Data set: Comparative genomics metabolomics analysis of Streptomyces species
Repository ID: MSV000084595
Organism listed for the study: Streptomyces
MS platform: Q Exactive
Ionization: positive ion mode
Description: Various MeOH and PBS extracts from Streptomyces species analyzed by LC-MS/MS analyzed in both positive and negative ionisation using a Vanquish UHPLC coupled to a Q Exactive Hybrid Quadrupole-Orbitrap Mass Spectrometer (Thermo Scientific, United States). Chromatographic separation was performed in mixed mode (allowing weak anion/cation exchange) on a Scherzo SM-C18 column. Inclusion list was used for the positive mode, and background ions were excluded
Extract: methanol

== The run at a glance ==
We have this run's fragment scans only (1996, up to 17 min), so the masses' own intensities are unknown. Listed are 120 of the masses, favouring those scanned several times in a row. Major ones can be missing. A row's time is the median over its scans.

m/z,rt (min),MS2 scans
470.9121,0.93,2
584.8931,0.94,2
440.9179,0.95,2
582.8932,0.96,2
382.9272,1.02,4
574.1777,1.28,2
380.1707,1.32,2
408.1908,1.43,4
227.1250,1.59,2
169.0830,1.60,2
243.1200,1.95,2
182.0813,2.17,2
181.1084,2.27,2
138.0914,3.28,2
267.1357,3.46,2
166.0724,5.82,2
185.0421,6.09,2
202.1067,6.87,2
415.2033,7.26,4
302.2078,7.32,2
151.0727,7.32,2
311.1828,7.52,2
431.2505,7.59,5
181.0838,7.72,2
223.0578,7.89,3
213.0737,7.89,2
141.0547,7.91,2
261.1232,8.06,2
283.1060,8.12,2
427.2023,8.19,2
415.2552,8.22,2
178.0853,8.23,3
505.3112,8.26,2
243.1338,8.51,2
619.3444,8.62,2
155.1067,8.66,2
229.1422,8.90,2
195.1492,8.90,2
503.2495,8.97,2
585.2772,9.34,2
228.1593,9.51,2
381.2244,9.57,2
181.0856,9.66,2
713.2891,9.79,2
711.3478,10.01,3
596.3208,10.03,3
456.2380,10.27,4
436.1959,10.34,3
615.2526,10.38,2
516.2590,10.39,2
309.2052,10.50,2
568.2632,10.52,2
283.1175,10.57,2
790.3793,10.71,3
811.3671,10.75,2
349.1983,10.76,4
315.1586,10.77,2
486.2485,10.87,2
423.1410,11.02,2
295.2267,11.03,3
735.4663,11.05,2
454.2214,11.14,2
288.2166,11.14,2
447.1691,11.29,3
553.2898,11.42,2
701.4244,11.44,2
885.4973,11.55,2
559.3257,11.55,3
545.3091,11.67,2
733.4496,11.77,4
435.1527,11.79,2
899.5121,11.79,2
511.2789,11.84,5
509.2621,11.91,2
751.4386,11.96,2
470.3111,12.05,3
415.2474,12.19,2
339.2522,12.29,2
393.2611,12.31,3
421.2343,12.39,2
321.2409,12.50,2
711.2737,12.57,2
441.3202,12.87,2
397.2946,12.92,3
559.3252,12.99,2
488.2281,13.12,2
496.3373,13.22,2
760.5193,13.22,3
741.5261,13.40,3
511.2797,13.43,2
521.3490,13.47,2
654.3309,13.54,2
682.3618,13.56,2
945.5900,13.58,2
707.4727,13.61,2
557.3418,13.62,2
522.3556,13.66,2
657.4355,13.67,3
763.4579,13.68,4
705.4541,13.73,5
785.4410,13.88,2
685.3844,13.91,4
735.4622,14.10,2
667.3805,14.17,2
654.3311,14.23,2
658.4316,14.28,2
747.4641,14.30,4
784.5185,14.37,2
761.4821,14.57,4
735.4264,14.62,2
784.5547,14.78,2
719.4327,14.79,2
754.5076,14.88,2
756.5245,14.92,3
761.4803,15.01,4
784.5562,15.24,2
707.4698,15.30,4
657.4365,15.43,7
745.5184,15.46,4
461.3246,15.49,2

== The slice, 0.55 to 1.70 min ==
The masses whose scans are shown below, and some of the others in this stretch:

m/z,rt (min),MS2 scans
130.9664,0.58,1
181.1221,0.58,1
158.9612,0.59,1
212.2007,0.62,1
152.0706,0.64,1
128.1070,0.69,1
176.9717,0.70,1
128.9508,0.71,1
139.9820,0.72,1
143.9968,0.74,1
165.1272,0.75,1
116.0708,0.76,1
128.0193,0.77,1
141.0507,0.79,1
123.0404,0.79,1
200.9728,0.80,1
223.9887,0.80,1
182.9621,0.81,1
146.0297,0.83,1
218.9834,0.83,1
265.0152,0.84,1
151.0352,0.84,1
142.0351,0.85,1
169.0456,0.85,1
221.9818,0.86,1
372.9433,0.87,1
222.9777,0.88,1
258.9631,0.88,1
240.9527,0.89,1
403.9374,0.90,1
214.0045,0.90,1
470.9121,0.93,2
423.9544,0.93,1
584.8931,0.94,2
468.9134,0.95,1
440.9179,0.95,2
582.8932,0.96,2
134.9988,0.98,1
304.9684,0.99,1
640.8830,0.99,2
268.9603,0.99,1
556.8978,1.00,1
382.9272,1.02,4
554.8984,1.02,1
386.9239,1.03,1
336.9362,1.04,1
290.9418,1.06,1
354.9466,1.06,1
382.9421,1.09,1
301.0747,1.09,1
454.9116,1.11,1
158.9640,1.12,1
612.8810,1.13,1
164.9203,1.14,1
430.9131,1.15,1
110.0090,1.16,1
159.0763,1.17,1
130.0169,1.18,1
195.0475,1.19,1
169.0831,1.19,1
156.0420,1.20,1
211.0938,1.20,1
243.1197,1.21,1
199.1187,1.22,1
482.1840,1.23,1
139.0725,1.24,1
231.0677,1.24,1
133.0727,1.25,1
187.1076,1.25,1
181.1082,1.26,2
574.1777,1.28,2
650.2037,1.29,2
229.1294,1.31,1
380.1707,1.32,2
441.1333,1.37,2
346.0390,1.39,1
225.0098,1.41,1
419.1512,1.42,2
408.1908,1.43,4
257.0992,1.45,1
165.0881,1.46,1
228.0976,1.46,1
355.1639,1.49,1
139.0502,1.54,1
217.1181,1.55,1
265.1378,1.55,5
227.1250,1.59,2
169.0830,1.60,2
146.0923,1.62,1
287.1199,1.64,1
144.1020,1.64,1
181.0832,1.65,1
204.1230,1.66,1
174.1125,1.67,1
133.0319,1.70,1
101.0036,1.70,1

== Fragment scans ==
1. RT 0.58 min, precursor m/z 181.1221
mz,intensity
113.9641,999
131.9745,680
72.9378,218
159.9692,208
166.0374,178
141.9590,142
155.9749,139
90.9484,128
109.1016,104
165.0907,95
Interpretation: Tentative composition C11H17O2+. This spectrum alone may not be enough to confirm it. Much of the strong signal is not assigned to this ion.

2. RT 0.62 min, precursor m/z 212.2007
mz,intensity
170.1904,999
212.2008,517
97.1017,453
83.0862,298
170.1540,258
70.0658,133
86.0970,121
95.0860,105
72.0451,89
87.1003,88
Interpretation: Ion C13H26NO+, likely [M+H]+ of C13H25NO; structure open.
Candidates for C13H25NO [M+H]+, with the chance of each:
  0.16 N-undec-10-enylacetamide, C=CCCCCCCCCCNC(C)=O
  0.84 not listed
Annotated peaks:
  212.2008: C13H26NO+ precursor
  170.1904: C11H24N+ (C2H2O lost)
  170.1540: C10H20NO+ (C3H6 lost)
  97.1017: C7H13+ (C6H13NO lost)
  95.0860: C7H11+ (C6H15NO lost)
  86.0970: C5H12N+ (C8H14O lost)
  83.0862: C6H11+ (C7H15NO lost)
  72.0451: C3H6NO+ (C10H20 lost)
  70.0658: C4H8N+ (C9H18O lost)

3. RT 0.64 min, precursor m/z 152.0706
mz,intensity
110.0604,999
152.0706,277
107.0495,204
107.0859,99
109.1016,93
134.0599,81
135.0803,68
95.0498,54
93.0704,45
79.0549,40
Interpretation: The ion is C8H10NO2+. This scan alone may not settle the call.
Annotated peaks:
  152.0706: C8H10NO2+ precursor
  134.0599: C8H8NO+ (H2O lost)
  110.0604: C6H8NO+ (C2H2O lost)
  107.0495: C7H7O+ (CH3NO lost)
  95.0498: C6H7O+ (C2H3NO lost)
  93.0704: C7H9+ (CHNO2 lost)
  79.0549: C6H7+ (C2H3NO2 lost)

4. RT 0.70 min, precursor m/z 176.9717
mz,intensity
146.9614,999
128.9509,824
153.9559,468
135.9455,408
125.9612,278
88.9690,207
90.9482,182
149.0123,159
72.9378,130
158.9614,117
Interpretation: Likely iron adduct ion: FeC4H6N2ONa+.

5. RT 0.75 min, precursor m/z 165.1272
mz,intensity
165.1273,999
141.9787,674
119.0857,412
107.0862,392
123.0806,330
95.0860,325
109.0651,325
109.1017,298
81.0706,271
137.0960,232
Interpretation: The ion is C11H17O+. This scan alone may not settle the call.
Annotated peaks:
  165.1273: C11H17O+ precursor
  137.0960: C9H13O+ (C2H4 lost)
  123.0806: C8H11O+ (C3H6 lost)
  119.0857: C9H11+ (C2H6O lost)
  109.1017: C8H13+ (C3H4O lost)
  109.0651: C7H9O+ (C4H8 lost)
  107.0862: C8H11+ (C3H6O lost)
  95.0860: C7H11+ (C4H6O lost)
  81.0706: C6H9+ (C5H8O lost)

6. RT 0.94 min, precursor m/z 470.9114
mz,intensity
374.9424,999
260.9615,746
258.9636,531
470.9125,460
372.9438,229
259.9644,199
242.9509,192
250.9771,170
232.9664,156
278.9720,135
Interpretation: Likely inorganic or metal-containing ion.

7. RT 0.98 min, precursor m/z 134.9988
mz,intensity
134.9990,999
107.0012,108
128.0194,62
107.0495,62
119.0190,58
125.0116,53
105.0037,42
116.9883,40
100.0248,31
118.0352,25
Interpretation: Mass differences fit H2O to 116.9883.

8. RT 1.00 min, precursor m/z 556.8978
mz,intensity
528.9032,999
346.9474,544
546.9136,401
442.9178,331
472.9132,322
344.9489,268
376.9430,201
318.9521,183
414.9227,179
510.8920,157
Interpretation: Likely inorganic or metal-containing ion.

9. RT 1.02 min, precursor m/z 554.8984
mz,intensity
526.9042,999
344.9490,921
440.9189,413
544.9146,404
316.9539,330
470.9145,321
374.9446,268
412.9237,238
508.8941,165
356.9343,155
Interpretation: Likely inorganic or metal-containing ion.

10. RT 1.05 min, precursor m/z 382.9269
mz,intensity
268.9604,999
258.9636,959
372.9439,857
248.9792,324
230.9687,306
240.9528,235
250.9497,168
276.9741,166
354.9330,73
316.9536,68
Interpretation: Likely inorganic or metal-containing ion.

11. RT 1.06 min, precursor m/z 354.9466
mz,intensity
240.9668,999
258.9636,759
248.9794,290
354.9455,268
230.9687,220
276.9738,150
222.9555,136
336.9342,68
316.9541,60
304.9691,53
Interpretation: Likely inorganic or metal-containing ion.

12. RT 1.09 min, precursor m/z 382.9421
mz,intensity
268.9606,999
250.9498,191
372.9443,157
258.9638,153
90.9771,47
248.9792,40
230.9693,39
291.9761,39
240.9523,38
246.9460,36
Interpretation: Likely inorganic or metal-containing ion.

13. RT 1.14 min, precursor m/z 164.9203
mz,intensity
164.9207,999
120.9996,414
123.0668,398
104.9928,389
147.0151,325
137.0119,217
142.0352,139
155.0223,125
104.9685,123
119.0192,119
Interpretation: No confident match or formula.

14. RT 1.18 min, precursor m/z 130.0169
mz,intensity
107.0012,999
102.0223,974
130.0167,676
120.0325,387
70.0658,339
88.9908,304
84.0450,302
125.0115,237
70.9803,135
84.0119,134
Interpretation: Mass differences fit CO to 102.0223, CH2O2 to 84.0119.

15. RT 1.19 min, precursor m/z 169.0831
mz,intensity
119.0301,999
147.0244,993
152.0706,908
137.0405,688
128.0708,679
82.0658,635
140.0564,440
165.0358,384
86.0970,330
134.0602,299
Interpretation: By mass alone: 128.0708 C6H10NO2+.

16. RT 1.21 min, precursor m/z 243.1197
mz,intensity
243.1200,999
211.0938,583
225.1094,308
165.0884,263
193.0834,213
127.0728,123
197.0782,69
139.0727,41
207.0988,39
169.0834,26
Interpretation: Mass differences fit H2O to 225.1094, CH4O to 211.0938, C2H6O to 197.0782. Tentative formulas, best first: C10H20NaO5+, score 0.09.

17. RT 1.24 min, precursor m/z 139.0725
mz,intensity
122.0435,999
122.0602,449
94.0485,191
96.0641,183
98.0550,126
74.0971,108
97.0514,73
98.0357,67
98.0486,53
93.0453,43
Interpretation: Tentative composition C4H7N6+. Possibly formed in the source. Much of the strong signal is not assigned to this ion.

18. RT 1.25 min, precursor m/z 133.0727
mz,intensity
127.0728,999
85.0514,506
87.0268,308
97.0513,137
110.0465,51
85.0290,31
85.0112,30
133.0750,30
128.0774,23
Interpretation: Mass differences fit 2 H2O to 97.0513.

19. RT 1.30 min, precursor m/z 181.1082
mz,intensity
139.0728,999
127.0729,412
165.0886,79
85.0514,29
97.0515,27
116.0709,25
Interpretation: The ion is C8H13N4O+. This ion alone may not settle the call.

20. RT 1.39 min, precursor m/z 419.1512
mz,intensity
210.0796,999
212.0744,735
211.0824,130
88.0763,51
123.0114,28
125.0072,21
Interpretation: The ion is C14H31N2O8S2+.
Annotated peaks:
  212.0744: C10H14NO2S+
  210.0796: C7H16NO4S+
  88.0763: C4H10NO+

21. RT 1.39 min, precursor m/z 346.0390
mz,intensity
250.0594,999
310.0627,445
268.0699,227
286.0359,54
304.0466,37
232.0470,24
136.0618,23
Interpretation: Mass differences fit HCl to 310.0627. Tentative formulas, best first: C14H14ClN3NaO2S+, score 0.10.

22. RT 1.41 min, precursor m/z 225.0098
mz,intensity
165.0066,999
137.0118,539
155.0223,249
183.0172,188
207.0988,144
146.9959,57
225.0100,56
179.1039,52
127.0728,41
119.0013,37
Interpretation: Tentative composition C7H10KN2O2S+.
Annotated peaks:
  225.0100: C7H10KN2O2S+ precursor
  165.0066: C5H6KN2O2+ (C2H4S lost)
  155.0223: C4H8KN2O2+ (C3H2S lost)
  146.9959: C5H4KN2O+ (C2H6OS lost)
  137.0118: C4H6KN2O+ (C3H4OS lost)

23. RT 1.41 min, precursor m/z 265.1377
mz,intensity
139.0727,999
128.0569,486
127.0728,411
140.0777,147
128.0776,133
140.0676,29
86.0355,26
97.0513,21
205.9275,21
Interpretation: [M+H]+ of C7H12N12; best candidate, uncertain: Nc1nc(N)nc(NCNc2nc(N)nc(N)n2)n1.
Candidates for C7H12N12 [M+H]+, with the chance of each:
  0.62 Nc1nc(N)nc(NCNc2nc(N)nc(N)n2)n1
  0.38 not listed

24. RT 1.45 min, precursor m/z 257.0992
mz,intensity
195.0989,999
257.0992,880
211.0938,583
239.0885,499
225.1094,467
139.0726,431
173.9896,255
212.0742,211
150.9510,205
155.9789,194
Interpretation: Mass differences fit H2O to 239.0885, CH2O2 to 211.0938.

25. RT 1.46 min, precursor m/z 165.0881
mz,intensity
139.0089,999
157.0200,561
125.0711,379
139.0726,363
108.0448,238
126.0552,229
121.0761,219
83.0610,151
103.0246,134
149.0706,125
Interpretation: Tentative composition C6H9N6+. This ion alone may not settle the call. Much of the strong signal is not assigned to this ion.

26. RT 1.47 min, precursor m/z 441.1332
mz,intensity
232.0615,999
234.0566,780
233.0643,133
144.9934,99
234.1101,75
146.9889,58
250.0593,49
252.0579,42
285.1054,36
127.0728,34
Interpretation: Tentative composition C14H30N2NaO8S2+.
Annotated peaks:
  144.9934: C3H6NaO3S+

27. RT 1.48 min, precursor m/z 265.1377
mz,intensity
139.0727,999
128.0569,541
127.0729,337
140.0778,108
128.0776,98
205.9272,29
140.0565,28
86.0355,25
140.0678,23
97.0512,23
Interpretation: [M+H]+ of C7H12N12; best candidate, uncertain: Nc1nc(N)nc(NCNc2nc(N)nc(N)n2)n1.
Candidates for C7H12N12 [M+H]+, with the chance of each:
  0.62 Nc1nc(N)nc(NCNc2nc(N)nc(N)n2)n1
  0.38 not listed

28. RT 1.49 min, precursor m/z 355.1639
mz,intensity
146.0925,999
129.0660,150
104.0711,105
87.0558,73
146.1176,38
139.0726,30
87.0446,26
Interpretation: By mass alone: 146.0925 C5H12N3O2+, 129.0660 C5H9N2O2+, 104.0711 C4H10NO2+, 87.0558 C3H7N2O+.

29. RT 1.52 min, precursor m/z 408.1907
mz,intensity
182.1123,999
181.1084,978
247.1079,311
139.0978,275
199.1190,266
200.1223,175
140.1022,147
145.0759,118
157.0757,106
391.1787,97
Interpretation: By mass alone: 145.0759 C9H9N2+, 139.0978 C6H11N4+.

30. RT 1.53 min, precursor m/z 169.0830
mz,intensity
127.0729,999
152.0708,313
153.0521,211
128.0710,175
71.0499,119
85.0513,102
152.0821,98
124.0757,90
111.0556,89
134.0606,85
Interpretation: Ion C5H9N6O+, likely [M+H]+ of C5H8N6O; structure open.
Candidates for C5H8N6O [M+H]+, with the chance of each:
  0.32 N-(4,6-diamino-1,3,5-triazin-2-yl)acetamide, CC(=O)Nc1nc(N)nc(N)n1
  0.68 not listed

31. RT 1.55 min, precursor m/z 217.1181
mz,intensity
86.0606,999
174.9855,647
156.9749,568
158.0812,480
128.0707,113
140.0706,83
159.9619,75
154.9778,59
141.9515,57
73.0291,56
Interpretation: The ion is C9H17N2O4+.
Annotated peaks:
  158.0812: C7H12NO3+ (C2H5NO lost)
  140.0706: C7H10NO2+ (C2H7NO2 lost)
  128.0707: C6H10NO2+ (C3H7NO2 lost)
  86.0606: C4H8NO+ (C5H9NO3 lost)
  73.0291: C3H5O2+ (C6H12N2O2 lost)

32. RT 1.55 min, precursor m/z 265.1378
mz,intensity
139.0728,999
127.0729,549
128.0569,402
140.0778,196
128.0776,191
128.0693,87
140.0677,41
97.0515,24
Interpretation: [M+H]+ of C7H12N12; best candidate, uncertain: Nc1nc(N)nc(NCNc2nc(N)nc(N)n2)n1.
Candidates for C7H12N12 [M+H]+, with the chance of each:
  0.63 Nc1nc(N)nc(NCNc2nc(N)nc(N)n2)n1
  0.37 not listed

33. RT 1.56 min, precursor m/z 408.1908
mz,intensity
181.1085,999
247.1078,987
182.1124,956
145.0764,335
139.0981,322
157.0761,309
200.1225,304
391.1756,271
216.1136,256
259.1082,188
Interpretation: By mass alone: 157.0761 C10H9N2+, 145.0764 C9H9N2+, 139.0981 C6H11N4+. Tentative formulas, best first: C15H30N5O6S+, score 0.15.

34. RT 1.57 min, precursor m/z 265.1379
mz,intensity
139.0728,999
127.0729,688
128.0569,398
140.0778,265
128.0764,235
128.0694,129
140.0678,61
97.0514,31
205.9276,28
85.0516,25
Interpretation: [M+H]+ of C7H12N12; best candidate, uncertain: Nc1nc(N)nc(NCNc2nc(N)nc(N)n2)n1.
Candidates for C7H12N12 [M+H]+, with the chance of each:
  0.63 Nc1nc(N)nc(NCNc2nc(N)nc(N)n2)n1
  0.37 not listed

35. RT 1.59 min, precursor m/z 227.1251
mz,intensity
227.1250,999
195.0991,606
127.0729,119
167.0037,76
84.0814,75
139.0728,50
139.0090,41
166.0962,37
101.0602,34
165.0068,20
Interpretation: Mass differences fit CH4O to 195.0991. By mass alone: 101.0602 C5H9O2+.

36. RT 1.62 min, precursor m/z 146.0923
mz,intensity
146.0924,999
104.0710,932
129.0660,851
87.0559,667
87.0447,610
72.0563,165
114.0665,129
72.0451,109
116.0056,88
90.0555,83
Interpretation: Ion C5H12N3O2+, likely [M+H]+ of C5H11N3O2; structure open.
Annotated peaks:
  146.0924: C5H12N3O2+ precursor
  129.0660: C5H9N2O2+ (NH3 lost)
  114.0665: C4H8N3O+ (CH4O lost)
  104.0710: C4H10NO2+ (CH2N2 lost)
  90.0555: C3H8NO2+ (C2H4N2 lost)
  87.0559: C3H7N2O+ (C2H5NO lost)
  87.0447: C4H7O2+ (CH5N3 lost)
  72.0451: C3H6NO+ (C2H6N2O lost)

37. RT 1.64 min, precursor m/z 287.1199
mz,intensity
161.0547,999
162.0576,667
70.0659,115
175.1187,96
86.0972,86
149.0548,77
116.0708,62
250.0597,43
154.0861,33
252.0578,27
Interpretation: [M+Na]+ of C7H12N12; best candidate, uncertain: Nc1nc(N)nc(NCNc2nc(N)nc(N)n2)n1. This ion alone may not settle the call.

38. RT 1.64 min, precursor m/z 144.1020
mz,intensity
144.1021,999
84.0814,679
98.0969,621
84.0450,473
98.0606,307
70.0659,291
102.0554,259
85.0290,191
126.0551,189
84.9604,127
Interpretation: The ion is C7H14NO2+.
Annotated peaks:
  144.1021: C7H14NO2+ precursor
  102.0554: C4H8NO2+ (C3H6 lost)
  98.0969: C6H12N+ (CH2O2 lost)
  98.0606: C5H8NO+ (C2H6O lost)
  85.0290: C4H5O2+ (C3H9N lost)
  84.0814: C5H10N+ (C2H4O2 lost)
  84.0450: C4H6NO+ (C3H8O lost)
  70.0659: C4H8N+ (C3H6O2 lost)

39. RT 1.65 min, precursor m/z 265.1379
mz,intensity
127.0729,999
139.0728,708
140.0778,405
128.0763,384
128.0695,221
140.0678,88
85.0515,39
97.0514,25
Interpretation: [M+H]+ of C7H12N12; a weak lead is Nc1nc(N)nc(NCNc2nc(N)nc(N)n2)n1 or something close to it.
Candidates for C7H12N12 [M+H]+, with the chance of each:
  0.36 Nc1nc(N)nc(NCNc2nc(N)nc(N)n2)n1
  0.64 not listed

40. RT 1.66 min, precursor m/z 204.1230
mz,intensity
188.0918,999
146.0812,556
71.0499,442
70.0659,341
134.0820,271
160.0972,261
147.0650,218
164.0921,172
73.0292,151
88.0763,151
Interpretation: The ion is C9H18NO4+.
Annotated peaks:
  188.0918: C8H14NO4+ (CH4 lost)
  164.0921: C6H14NO4+ (C3H4 lost)
  160.0972: C7H14NO3+ (C2H4O lost)
  147.0650: C6H11O4+ (C3H7N lost)
  146.0812: C6H12NO3+ (C3H6O lost)
  134.0820: C5H12NO3+ (C4H6O lost)
  88.0763: C4H10NO+ (C5H8O3 lost)
  73.0292: C3H5O2+ (C6H13NO2 lost)
  71.0499: C4H7O+ (C5H11NO3 lost)
  70.0659: C4H8N+ (C5H10O4 lost)

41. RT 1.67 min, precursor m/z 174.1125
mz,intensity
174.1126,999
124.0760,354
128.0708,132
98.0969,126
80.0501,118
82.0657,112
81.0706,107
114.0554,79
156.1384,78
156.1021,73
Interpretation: Ion C8H16NO3+, likely [M+H]+ of C8H15NO3; structure open.
Annotated peaks:
  174.1126: C8H16NO3+ precursor
  156.1021: C8H14NO2+ (H2O lost)
  128.0708: C6H10NO2+ (C2H6O lost)
  124.0760: C7H10NO+
  114.0554: C5H8NO2+ (C3H8O lost)
  98.0969: C6H12N+ (C2H4O3 lost)
  82.0657: C5H8N+ (C3H8O3 lost)
  81.0706: C6H9+ (C2H7NO3 lost)
  80.0501: C5H6N+

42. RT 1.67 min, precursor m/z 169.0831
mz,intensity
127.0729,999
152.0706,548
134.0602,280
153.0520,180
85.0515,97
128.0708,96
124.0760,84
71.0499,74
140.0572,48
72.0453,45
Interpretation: Ion C5H9N6O+, likely [M+H]+ of C5H8N6O; structure open.
Candidates for C5H8N6O [M+H]+, with the chance of each:
  0.32 N-(4,6-diamino-1,3,5-triazin-2-yl)acetamide, CC(=O)Nc1nc(N)nc(N)n1
  0.68 not listed

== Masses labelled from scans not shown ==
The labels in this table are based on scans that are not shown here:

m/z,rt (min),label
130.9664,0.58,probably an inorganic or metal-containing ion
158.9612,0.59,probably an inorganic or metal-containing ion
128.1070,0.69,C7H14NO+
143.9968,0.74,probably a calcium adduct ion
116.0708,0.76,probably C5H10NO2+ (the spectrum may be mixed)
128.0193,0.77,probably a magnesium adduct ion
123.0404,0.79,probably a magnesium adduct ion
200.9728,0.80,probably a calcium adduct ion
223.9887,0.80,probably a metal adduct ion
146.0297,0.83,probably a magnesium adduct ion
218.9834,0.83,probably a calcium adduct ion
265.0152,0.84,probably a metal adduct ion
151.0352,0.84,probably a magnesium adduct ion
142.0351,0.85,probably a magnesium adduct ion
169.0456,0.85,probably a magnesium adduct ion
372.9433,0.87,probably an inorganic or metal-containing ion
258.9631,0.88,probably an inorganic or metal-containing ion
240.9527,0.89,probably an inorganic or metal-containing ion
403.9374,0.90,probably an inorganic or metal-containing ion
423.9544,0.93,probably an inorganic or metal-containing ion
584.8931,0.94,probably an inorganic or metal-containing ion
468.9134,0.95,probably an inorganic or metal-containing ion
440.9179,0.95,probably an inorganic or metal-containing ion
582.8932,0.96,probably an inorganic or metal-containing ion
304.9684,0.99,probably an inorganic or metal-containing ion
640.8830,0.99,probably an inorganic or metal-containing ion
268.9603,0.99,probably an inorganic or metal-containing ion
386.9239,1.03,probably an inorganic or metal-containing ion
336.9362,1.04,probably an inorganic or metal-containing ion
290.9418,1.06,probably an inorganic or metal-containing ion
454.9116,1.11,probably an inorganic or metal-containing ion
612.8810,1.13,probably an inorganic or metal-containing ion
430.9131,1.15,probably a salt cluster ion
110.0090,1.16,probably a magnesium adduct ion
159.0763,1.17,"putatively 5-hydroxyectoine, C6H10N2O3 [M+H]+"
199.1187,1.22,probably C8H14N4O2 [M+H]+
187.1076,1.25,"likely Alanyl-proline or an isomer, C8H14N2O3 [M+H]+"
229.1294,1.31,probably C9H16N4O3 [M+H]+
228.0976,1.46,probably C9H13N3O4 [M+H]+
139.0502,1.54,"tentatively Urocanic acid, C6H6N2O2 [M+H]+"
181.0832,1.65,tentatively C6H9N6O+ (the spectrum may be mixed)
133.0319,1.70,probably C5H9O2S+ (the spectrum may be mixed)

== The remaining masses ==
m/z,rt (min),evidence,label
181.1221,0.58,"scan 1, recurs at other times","tentatively C11H17O2+ (the spectrum may be mixed) (perhaps background, or a peak's tail)"
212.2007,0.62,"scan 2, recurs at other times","probably C13H25NO [M+H]+ (perhaps background, or a peak's tail)"
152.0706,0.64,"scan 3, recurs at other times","probably C8H10NO2+ (perhaps background, or a peak's tail)"
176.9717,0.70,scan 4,probably an iron adduct ion
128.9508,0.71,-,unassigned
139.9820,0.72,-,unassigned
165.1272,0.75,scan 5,probably C11H17O+
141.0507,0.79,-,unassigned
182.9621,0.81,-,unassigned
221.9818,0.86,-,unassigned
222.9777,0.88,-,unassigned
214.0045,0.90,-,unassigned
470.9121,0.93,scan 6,probably an inorganic or metal-containing ion
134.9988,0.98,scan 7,unassigned
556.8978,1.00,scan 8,probably an inorganic or metal-containing ion
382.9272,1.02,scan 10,probably an inorganic or metal-containing ion
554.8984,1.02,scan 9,probably an inorganic or metal-containing ion
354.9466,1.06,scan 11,probably an inorganic or metal-containing ion
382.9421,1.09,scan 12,probably an inorganic or metal-containing ion
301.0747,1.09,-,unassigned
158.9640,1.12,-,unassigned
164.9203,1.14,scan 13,unassigned
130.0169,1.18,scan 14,unassigned
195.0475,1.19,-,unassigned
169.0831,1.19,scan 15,unassigned
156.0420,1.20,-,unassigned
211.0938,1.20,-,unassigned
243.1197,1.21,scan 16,unassigned
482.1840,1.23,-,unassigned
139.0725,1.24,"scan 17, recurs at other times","tentatively C4H7N6+ (the spectrum may be mixed) (perhaps background, or a peak's tail)"
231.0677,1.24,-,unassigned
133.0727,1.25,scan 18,unassigned
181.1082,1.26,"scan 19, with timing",probably [M+H-H2O]+ of the molecule that gives 199.1187 (C8H14N4O2)
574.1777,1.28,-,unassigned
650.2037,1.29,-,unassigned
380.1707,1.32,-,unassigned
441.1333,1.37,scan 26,tentatively C14H30N2NaO8S2+
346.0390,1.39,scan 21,unassigned
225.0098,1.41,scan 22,tentatively C7H10KN2O2S+
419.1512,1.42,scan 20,C14H31N2O8S2+
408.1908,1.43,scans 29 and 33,unassigned
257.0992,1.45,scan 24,unassigned
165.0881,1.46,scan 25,tentatively C6H9N6+ (the spectrum may be mixed)
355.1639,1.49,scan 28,unassigned
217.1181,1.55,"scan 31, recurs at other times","C9H17N2O4+ (perhaps background, or a peak's tail)"
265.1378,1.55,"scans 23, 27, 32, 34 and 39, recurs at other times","tentatively Nc1nc(N)nc(NCNc2nc(N)nc(N)n2)n1, C7H12N12 [M+H]+, usually a lab contaminant (perhaps background, or a peak's tail)"
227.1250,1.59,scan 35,unassigned
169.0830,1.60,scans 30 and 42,probably C5H8N6O [M+H]+
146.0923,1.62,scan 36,probably C5H11N3O2 [M+H]+
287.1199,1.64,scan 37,"tentatively Nc1nc(N)nc(NCNc2nc(N)nc(N)n2)n1, C7H12N12 [M+Na]+, usually a lab contaminant"
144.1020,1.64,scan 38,C7H14NO2+
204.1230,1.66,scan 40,C9H18NO4+
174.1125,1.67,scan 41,probably C8H15NO3 [M+H]+
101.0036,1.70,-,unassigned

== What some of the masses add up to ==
- At 1.22 min, 2 masses probably come from one molecule, C8H14N4O2: 199.1187 [M+H]+ and 181.1082 [M+H-H2O]+.